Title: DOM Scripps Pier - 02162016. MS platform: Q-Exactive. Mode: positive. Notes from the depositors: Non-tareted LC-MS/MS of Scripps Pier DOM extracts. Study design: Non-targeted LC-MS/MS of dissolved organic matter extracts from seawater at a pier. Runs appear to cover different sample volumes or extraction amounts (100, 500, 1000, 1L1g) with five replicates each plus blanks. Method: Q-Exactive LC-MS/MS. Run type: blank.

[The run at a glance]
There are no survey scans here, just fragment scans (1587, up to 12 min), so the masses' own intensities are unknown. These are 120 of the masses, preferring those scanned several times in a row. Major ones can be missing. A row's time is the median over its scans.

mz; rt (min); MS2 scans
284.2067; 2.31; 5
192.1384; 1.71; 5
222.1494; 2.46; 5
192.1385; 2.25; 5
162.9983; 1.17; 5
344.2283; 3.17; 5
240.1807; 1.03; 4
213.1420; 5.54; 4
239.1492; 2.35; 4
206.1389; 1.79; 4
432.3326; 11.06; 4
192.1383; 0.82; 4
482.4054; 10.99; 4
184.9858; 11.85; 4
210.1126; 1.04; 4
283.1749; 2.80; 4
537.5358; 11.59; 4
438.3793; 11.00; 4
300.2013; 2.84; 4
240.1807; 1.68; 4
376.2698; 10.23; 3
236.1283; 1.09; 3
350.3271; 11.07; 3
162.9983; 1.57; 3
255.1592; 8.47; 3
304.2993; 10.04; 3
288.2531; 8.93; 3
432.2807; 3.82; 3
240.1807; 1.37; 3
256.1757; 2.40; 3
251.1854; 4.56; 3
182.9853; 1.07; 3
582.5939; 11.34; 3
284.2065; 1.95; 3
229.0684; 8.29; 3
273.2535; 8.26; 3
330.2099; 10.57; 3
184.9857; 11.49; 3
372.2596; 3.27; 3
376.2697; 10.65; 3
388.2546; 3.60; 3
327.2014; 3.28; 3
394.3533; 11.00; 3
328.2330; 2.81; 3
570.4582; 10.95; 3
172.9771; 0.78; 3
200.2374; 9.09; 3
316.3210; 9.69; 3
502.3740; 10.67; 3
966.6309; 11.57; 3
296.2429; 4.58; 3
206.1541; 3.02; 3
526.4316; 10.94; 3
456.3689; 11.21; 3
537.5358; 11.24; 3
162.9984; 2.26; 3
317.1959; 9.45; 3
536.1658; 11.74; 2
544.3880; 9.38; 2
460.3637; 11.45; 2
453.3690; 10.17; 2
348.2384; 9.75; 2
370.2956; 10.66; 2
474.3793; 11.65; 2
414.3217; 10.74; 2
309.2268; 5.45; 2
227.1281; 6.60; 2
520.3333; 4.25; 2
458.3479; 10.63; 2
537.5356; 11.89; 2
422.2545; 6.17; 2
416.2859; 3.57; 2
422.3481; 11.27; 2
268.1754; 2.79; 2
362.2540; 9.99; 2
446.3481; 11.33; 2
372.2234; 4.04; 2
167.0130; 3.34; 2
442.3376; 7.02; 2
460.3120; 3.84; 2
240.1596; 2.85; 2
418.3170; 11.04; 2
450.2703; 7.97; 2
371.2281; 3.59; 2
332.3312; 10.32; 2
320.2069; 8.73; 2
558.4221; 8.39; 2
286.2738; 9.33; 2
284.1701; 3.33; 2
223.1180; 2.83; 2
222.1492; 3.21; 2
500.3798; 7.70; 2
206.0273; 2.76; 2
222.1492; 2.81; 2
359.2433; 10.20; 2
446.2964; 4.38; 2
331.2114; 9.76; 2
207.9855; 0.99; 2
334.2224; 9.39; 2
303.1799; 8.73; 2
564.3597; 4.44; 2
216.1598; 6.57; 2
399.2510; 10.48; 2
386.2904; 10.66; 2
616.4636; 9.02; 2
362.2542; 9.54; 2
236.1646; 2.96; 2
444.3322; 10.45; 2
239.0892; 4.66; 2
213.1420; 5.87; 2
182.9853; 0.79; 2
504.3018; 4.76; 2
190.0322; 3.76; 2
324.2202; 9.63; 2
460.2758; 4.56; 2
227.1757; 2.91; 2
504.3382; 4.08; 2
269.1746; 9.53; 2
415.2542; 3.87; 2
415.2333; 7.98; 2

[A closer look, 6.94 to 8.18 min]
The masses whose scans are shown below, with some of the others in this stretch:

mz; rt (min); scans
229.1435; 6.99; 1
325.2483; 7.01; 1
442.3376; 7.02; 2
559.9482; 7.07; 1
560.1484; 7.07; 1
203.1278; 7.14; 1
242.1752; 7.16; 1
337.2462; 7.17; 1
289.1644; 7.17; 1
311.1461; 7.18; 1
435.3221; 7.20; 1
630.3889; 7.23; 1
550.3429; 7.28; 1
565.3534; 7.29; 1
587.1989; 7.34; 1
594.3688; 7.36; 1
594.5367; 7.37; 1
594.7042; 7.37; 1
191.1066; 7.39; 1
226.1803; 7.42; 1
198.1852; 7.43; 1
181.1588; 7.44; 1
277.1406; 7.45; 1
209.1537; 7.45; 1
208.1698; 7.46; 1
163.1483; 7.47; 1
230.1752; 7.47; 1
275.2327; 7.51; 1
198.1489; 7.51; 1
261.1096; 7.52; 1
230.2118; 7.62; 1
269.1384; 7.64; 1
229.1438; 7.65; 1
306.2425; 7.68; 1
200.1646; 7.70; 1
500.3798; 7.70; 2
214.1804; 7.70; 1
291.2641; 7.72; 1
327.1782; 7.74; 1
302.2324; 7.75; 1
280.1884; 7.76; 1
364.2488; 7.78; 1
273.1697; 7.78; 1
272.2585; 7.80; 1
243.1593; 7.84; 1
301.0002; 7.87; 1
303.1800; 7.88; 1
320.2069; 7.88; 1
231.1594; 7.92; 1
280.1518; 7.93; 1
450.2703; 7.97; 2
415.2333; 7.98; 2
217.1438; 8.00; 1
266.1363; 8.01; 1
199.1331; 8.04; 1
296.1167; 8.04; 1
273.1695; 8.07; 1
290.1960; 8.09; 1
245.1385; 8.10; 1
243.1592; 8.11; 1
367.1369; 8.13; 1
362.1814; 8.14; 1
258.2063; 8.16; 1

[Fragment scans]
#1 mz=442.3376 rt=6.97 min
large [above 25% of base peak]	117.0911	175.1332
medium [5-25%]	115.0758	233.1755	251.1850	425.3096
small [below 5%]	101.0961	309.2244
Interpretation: [M+NH4]+ of C21H44O8, probably PPG (7), CC(O)COC(C)COC(C)COC(C)COC(C)COC(C)COC(C)CO. Confidence 0.76. Likely class: Organooxygen compounds.
Annotated peaks:
  115.0758 C6H11O2+
  117.0911 C6H13O2+
  175.1332 C9H19O3+
  233.1755 C12H25O4+
  251.1850 C12H27O5+
Candidates for C21H44O8 [M+NH4]+, with the chance of each:
  PPG (7), CC(O)COC(C)COC(C)COC(C)COC(C)COC(C)COC(C)CO: 0.76
  CC(O)COCC(C)OCC(C)OCC(C)OCC(C)OCC(C)OCC(C)O: 0.04
  something else: 0.20

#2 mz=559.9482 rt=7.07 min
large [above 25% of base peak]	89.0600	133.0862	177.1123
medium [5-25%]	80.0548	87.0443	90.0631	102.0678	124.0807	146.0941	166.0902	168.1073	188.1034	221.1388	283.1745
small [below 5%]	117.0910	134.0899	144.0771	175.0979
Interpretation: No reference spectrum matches. No formula scored well. Fragments with one fitting formula: 133.0862 C6H13O3+, 89.0600 C4H9O2+, 87.0443 C4H7O2+.

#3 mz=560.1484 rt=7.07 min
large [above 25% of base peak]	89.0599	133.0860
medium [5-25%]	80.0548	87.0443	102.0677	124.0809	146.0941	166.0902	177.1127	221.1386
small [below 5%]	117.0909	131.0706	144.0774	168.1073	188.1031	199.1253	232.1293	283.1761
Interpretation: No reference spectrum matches. No formula scored well. Fragments with one fitting formula: 133.0860 C6H13O3+, 89.0599 C4H9O2+, 87.0443 C4H7O2+.

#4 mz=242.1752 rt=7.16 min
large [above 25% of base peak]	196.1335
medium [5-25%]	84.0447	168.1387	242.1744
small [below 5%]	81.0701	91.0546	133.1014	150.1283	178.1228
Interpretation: Likely formula C13H23NO3 ([M+H]+, ion C13H24NO3+). Confidence 0.85.
Annotated peaks:
  84.0447 C4H6NO+
  168.1387 C10H18NO+
  196.1335 C11H18NO2+
  242.1744 precursor

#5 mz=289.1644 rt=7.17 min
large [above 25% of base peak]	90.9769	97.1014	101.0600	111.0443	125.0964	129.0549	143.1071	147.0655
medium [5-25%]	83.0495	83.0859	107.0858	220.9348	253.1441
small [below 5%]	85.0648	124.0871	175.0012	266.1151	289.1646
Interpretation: Composition C14H25O6+; not identified further. Confidence 0.99.
Annotated peaks:
  83.0495 C5H7O+
  83.0859 C6H11+
  97.1014 C7H13+
  101.0600 C5H9O2+
  107.0858 C8H11+
  111.0443 C6H7O2+
  125.0964 C8H13O+
  129.0549 C6H9O3+
  143.1071 C8H15O2+
  147.0655 C6H11O4+
  253.1441 C14H21O4+
  289.1646 precursor

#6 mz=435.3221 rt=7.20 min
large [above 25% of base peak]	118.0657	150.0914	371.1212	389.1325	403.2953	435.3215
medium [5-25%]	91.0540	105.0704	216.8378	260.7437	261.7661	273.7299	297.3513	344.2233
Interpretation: Ion formula probably C25H43N2O4+. Confidence 0.81.
Annotated peaks:
  91.0540 C7H7+
  105.0704 C8H9+
  118.0657 C8H8N+
  150.0914 C9H12NO+
  403.2953 C24H39N2O3+
  435.3215 precursor

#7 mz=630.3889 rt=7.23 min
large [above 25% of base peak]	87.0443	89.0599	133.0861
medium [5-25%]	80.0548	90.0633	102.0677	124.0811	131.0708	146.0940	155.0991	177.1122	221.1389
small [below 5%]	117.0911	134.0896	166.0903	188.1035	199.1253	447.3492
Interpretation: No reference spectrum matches. No formula scored well. Fragments with one fitting formula: 133.0861 C6H13O3+, 131.0708 C6H11O3+, 89.0599 C4H9O2+, 87.0443 C4H7O2+.

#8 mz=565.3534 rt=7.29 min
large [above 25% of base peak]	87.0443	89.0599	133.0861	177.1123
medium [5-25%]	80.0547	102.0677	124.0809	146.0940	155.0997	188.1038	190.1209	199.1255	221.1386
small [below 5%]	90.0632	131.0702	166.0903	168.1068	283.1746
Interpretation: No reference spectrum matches. No formula scored well. Fragments with one fitting formula: 133.0861 C6H13O3+, 89.0599 C4H9O2+, 87.0443 C4H7O2+.

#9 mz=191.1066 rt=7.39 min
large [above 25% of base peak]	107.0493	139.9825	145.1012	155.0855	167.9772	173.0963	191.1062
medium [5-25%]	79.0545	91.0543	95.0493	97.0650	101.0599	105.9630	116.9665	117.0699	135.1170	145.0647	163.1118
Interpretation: Composition C12H15O2+; not identified further. Confidence 1.00.
Annotated peaks:
  79.0545 C6H7+
  91.0543 C7H7+
  95.0493 C6H7O+
  97.0650 C6H9O+
  101.0599 C5H9O2+
  107.0493 C7H7O+
  117.0699 C9H9+
  135.1170 C10H15+
  145.0647 C10H9O+
  145.1012 C11H13+
  155.0855 C12H11+
  163.1118 C11H15O+
  173.0963 C12H13O+
  191.1062 precursor
Candidates, with the chance of each:
  O=C(O)CCCCCCC1=CC=CC1=O as [M+H-H2O]+ (in silico): 0.11
  CCC=Cc1oc(O)c2c1CCC=C2 as [M+H]+: 0.05
  something else: 0.84

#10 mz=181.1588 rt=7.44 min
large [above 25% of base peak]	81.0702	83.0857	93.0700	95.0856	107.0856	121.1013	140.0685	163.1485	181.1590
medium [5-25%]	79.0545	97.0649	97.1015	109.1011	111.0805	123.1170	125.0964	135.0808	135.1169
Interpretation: Composition C12H21O+; not identified further. Confidence 1.00.
Annotated peaks:
  79.0545 C6H7+
  81.0702 C6H9+
  83.0857 C6H11+
  93.0700 C7H9+
  95.0856 C7H11+
  97.0649 C6H9O+
  97.1015 C7H13+
  107.0856 C8H11+
  109.1011 C8H13+
  111.0805 C7H11O+
  121.1013 C9H13+
  123.1170 C9H15+
  125.0964 C8H13O+
  135.1169 C10H15+
  163.1485 C12H19+
  181.1590 precursor

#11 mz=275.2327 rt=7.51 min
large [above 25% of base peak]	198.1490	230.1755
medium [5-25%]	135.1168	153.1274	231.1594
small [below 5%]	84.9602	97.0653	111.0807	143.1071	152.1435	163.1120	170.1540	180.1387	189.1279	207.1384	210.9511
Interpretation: Ion formula probably C14H31N2O3+. Confidence 0.67.
Annotated peaks:
  135.1168 C10H15+
  170.1540 C10H20NO+
  198.1490 C11H20NO2+
  230.1755 C12H24NO3+

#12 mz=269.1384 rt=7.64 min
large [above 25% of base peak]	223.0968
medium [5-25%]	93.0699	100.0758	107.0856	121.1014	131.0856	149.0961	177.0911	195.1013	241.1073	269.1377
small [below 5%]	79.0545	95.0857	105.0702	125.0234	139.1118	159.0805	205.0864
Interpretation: Likely formula C14H20O5 ([M+H]+, ion C14H21O5+). Confidence 0.97.
Annotated peaks:
  93.0699 C7H9+
  107.0856 C8H11+
  121.1014 C9H13+
  131.0856 C10H11+
  139.1118 C9H15O+
  149.0961 C10H13O+
  177.0911 C11H13O2+
  195.1013 C11H15O3+
  223.0968 C12H15O4+
  241.1073 C12H17O5+
  269.1377 precursor

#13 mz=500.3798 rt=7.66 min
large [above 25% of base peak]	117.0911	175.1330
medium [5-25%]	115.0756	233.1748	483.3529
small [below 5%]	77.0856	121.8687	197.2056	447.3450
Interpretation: [M+NH4]+ of C24H50O9, probably PPG (8), CC(O)COC(C)COC(C)COC(C)COC(C)COC(C)COC(C)COC(C)CO. Confidence 0.76. Likely class: Organooxygen compounds.
Annotated peaks:
  115.0756 C6H11O2+
  117.0911 C6H13O2+
  175.1330 C9H19O3+
  233.1748 C12H25O4+
  483.3529 C24H51O9+
Candidates for C24H50O9 [M+NH4]+, with the chance of each:
  PPG (8), CC(O)COC(C)COC(C)COC(C)COC(C)COC(C)COC(C)COC(C)CO: 0.76
  OCCCOCCCOCCCOCCCOCCCOCCCOCCCOCCCO: 0.05
  CC(O)COC(C)COC(C)COC(C)COCC(C)OCC(C)OCC(C)OCC(C)O: 0.04
  something else: 0.15

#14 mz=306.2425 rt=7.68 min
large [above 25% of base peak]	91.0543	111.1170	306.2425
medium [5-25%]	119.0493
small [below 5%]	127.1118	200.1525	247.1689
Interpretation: Ion formula probably C19H32NO2+. Confidence 0.61.
Annotated peaks:
  91.0543 C7H7+
  111.1170 C8H15+
  119.0493 C8H7O+
  247.1689 C16H23O2+
  306.2425 precursor

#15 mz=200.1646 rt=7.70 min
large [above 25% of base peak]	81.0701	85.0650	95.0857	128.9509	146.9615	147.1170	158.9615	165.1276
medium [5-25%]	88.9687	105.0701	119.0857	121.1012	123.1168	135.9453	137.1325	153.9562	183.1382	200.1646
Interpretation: Composition C11H22NO2+; not identified further. Confidence 0.96.
Annotated peaks:
  81.0701 C6H9+
  85.0650 C5H9O+
  95.0857 C7H11+
  105.0701 C8H9+
  119.0857 C9H11+
  121.1012 C9H13+
  123.1168 C9H15+
  137.1325 C10H17+
  147.1170 C11H15+
  165.1276 C11H17O+
  183.1382 C11H19O2+
  200.1646 precursor

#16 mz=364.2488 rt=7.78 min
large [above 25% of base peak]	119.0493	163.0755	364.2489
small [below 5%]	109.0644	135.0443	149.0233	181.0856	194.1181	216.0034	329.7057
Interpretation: Composition C21H34NO4+; not identified further. Confidence 0.99. Likely class: Benzene and substituted derivatives.
Annotated peaks:
  119.0493 C8H7O+
  163.0755 C10H11O2+
  364.2489 precursor

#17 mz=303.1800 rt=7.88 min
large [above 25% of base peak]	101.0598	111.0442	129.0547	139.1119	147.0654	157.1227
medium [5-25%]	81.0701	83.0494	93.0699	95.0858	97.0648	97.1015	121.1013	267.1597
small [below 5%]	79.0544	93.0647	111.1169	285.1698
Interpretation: Composition C15H27O6+; not identified further. Confidence 1.00.
Annotated peaks:
  81.0701 C6H9+
  83.0494 C5H7O+
  93.0699 C7H9+
  95.0858 C7H11+
  97.0648 C6H9O+
  97.1015 C7H13+
  101.0598 C5H9O2+
  111.0442 C6H7O2+
  121.1013 C9H13+
  129.0547 C6H9O3+
  139.1119 C9H15O+
  147.0654 C6H11O4+
  157.1227 C9H17O2+
  267.1597 C15H23O4+

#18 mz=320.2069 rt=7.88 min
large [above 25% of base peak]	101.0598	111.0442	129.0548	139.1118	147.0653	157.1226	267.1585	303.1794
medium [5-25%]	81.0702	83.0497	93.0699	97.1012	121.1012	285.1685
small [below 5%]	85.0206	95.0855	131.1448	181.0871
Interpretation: Composition C15H30NO6+; not identified further. Confidence 1.00.
Annotated peaks:
  81.0702 C6H9+
  83.0497 C5H7O+
  93.0699 C7H9+
  95.0855 C7H11+
  97.1012 C7H13+
  101.0598 C5H9O2+
  111.0442 C6H7O2+
  121.1012 C9H13+
  129.0548 C6H9O3+
  139.1118 C9H15O+
  147.0653 C6H11O4+
  157.1226 C9H17O2+
  267.1585 C15H23O4+

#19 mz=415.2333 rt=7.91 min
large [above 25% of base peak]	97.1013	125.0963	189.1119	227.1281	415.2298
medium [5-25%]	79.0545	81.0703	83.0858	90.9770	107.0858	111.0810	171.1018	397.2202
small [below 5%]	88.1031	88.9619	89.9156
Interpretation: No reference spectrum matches. Formula candidates: C21H35O8+ 0.85. Assuming C21H35O8+: fragment formulas: 227.1281 C12H19O4+, 189.1119 C9H17O4+, 171.1018 C9H15O3+, 125.0963 C8H13O+, 111.0810 C7H11O+, 107.0858 C8H11+, 97.1013 C7H13+, 83.0858 C6H11+, 81.0703 C6H9+, 79.0545 C6H7+.

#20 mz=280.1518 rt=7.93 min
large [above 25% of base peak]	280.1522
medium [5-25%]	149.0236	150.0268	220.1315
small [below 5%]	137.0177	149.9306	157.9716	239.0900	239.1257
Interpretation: Ion formula probably C13H23NNaO4+.

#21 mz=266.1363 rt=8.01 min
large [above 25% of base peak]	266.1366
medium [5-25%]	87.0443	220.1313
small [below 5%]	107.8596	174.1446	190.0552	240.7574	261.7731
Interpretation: Ion formula probably C12H21NNaO4+. Confidence 0.76.
Annotated peaks:
  87.0443 C4H7O2+
  220.1313 C11H19NNaO2+
  266.1366 precursor

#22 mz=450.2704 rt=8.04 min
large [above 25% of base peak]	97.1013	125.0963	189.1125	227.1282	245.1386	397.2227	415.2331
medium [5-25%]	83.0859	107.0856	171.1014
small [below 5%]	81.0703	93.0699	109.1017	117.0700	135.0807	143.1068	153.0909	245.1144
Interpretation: Ion formula probably C21H40NO9+.
Annotated peaks:
  83.0859 C6H11+
  97.1013 C7H13+
  107.0856 C8H11+
  125.0963 C8H13O+
  153.0909 C9H13O2+
  171.1014 C9H15O3+
  189.1125 C9H17O4+
  227.1282 C12H19O4+
  245.1386 C12H21O5+
  397.2227 C21H33O7+
  415.2331 C21H35O8+

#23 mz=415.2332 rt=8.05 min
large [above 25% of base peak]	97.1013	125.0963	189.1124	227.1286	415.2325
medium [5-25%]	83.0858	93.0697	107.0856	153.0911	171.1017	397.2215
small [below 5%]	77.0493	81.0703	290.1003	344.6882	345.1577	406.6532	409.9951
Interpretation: Composition C21H35O8+; not identified further. Confidence 0.94.
Annotated peaks:
  81.0703 C6H9+
  83.0858 C6H11+
  93.0697 C7H9+
  97.1013 C7H13+
  107.0856 C8H11+
  125.0963 C8H13O+
  153.0911 C9H13O2+
  171.1017 C9H15O3+
  189.1124 C9H17O4+
  227.1286 C12H19O4+
  397.2215 C21H33O7+
  415.2325 precursor

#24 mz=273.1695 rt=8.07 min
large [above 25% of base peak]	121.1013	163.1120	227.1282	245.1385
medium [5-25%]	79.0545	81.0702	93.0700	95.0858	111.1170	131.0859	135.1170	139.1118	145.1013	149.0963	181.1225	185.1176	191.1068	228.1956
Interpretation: Likely formula C14H24O5 ([M+H]+, ion C14H25O5+). Confidence 0.98.
Annotated peaks:
  79.0545 C6H7+
  81.0702 C6H9+
  93.0700 C7H9+
  95.0858 C7H11+
  111.1170 C8H15+
  121.1013 C9H13+
  131.0859 C10H11+
  135.1170 C10H15+
  139.1118 C9H15O+
  145.1013 C11H13+
  149.0963 C10H13O+
  163.1120 C11H15O+
  181.1225 C11H17O2+
  185.1176 C10H17O3+
  191.1068 C12H15O2+
  227.1282 C12H19O4+
  245.1385 C12H21O5+

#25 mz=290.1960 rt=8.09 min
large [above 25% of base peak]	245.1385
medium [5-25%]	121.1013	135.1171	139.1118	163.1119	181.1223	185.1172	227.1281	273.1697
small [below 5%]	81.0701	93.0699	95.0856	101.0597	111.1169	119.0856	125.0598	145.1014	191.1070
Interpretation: Comes out with scan 24, and the two masses fit one molecule, C14H24O5, as [M+H]+ there and [M+NH4]+ here. That would make the ion C14H28NO5+.
Annotated peaks:
  111.1169 C8H15+
  121.1013 C9H13+
  135.1171 C10H15+
  139.1118 C9H15O+
  145.1014 C11H13+
  163.1119 C11H15O+
  181.1223 C11H17O2+
  185.1172 C10H17O3+
  191.1070 C12H15O2+
  227.1281 C12H19O4+
  245.1385 C12H21O5+
  273.1697 C14H25O5+

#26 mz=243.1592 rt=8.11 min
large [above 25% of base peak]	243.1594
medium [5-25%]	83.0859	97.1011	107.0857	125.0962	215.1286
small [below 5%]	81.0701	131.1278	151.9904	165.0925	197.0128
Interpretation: Ion formula probably C13H23O4+. Confidence 0.80.
Annotated peaks:
  81.0701 C6H9+
  83.0859 C6H11+
  97.1011 C7H13+
  107.0857 C8H11+
  125.0962 C8H13O+
  215.1286 C11H19O4+
  243.1594 precursor
Candidates for C13H22O4 [M+H]+, with the chance of each:
  (2-methoxy-3-propyloxan-3-yl) 2-methylprop-2-enoate, C=C(C)C(=O)OC1(CCC)CCCOC1OC: 0.11
  something else: 0.89

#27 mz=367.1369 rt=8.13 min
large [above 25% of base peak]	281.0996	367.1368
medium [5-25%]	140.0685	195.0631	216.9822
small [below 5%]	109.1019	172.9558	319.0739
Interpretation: Composition C16H24NaO8+; not identified further. Confidence 0.99.
Annotated peaks:
  195.0631 C8H12NaO4+
  281.0996 C12H18NaO6+
  367.1368 precursor

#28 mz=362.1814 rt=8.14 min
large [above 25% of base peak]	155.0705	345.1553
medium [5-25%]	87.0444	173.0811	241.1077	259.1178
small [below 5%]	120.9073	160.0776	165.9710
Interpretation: Tentatively CC1CC(=O)OC(C)CC(=O)OC(C)CC(=O)OC(C)CC(=O)O1 (C16H24O8, [M+NH4]+). Confidence 0.60.
Annotated peaks:
  87.0444 C4H7O2+
  155.0705 C8H11O3+
  173.0811 C8H13O4+
  241.1077 C12H17O5+
  259.1178 C12H19O6+
  345.1553 C16H25O8+
Candidates for C16H24O8 [M+NH4]+, with the chance of each:
  CC1CC(=O)OC(C)CC(=O)OC(C)CC(=O)OC(C)CC(=O)O1: 0.60
  something else: 0.40

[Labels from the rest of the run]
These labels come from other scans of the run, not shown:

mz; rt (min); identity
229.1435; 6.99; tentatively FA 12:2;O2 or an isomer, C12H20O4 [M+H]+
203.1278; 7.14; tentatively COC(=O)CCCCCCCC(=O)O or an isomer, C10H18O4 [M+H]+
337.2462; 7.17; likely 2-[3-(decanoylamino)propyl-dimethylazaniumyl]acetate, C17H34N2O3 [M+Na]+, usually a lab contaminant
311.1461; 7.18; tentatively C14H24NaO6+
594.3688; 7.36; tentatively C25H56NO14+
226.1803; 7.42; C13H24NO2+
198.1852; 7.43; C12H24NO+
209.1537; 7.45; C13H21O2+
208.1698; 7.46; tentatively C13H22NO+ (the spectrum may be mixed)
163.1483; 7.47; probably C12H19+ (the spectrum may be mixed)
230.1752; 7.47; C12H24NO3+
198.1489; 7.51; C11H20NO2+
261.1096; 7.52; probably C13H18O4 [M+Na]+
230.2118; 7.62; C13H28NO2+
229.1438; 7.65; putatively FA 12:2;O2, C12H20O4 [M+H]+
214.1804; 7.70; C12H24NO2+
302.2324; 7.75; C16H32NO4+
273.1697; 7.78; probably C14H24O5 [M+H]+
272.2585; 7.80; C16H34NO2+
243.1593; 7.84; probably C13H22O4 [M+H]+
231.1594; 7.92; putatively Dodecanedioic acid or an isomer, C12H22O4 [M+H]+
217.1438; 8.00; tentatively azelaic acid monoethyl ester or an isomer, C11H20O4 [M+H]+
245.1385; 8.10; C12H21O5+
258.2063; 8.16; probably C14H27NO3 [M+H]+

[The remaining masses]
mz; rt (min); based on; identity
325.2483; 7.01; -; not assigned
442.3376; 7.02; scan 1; likely PPG (7), C21H44O8 [M+NH4]+, usually a lab contaminant
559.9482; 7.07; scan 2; not assigned
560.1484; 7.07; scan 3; not assigned
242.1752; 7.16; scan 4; probably C13H23NO3 [M+H]+
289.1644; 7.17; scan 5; C14H25O6+
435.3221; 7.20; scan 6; tentatively C25H43N2O4+
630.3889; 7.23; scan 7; not assigned
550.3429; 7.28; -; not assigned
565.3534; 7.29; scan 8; not assigned
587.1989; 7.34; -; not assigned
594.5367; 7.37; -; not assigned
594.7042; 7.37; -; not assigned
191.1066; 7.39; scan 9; C12H15O2+
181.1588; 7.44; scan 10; C12H21O+
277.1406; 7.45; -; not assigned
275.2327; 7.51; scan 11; tentatively C14H31N2O3+
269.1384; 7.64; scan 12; probably C14H20O5 [M+H]+
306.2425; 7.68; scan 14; tentatively C19H32NO2+
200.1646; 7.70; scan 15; C11H22NO2+
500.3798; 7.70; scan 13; likely PPG (8), C24H50O9 [M+NH4]+, usually a lab contaminant
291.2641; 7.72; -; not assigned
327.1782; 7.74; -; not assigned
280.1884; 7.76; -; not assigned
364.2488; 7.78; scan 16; C21H34NO4+
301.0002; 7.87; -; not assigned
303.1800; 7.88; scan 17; C15H27O6+
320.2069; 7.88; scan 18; C15H30NO6+
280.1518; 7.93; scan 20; tentatively C13H23NNaO4+
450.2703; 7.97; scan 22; tentatively C21H40NO9+
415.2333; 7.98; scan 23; C21H35O8+
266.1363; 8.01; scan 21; tentatively C12H21NNaO4+
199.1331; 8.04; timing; probably [M+H-H2O]+ of the molecule that gives 217.1438 (tentatively azelaic acid monoethyl ester or an isomer)
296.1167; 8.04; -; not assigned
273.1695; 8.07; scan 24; probably C14H24O5 [M+H]+
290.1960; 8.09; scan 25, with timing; probably [M+NH4]+ of the molecule that gives 273.1695 (C14H24O5)
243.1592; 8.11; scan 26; tentatively C13H23O4+
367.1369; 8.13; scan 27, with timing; probably [M+Na]+ of the molecule that gives 362.1814 (tentatively CC1CC(=O)OC(C)CC(=O)OC(C)CC(=O)OC(C)CC(=O)O1)
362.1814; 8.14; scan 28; tentatively CC1CC(=O)OC(C)CC(=O)OC(C)CC(=O)OC(C)CC(=O)O1, C16H24O8 [M+NH4]+

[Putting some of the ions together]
- At 8.00 min, 2 masses probably come from one molecule, tentatively azelaic acid monoethyl ester or an isomer (C11H20O4): 217.1438 [M+H]+ and 199.1331 [M+H-H2O]+.
- At 8.07 min, 2 masses probably come from one molecule, C14H24O5: 273.1695 [M+H]+ and 290.1960 [M+NH4]+.
- At 8.14 min, 2 masses probably come from one molecule, tentatively CC1CC(=O)OC(C)CC(=O)OC(C)CC(=O)OC(C)CC(=O)O1 (C16H24O8): 362.1814 [M+NH4]+ and 367.1369 [M+Na]+.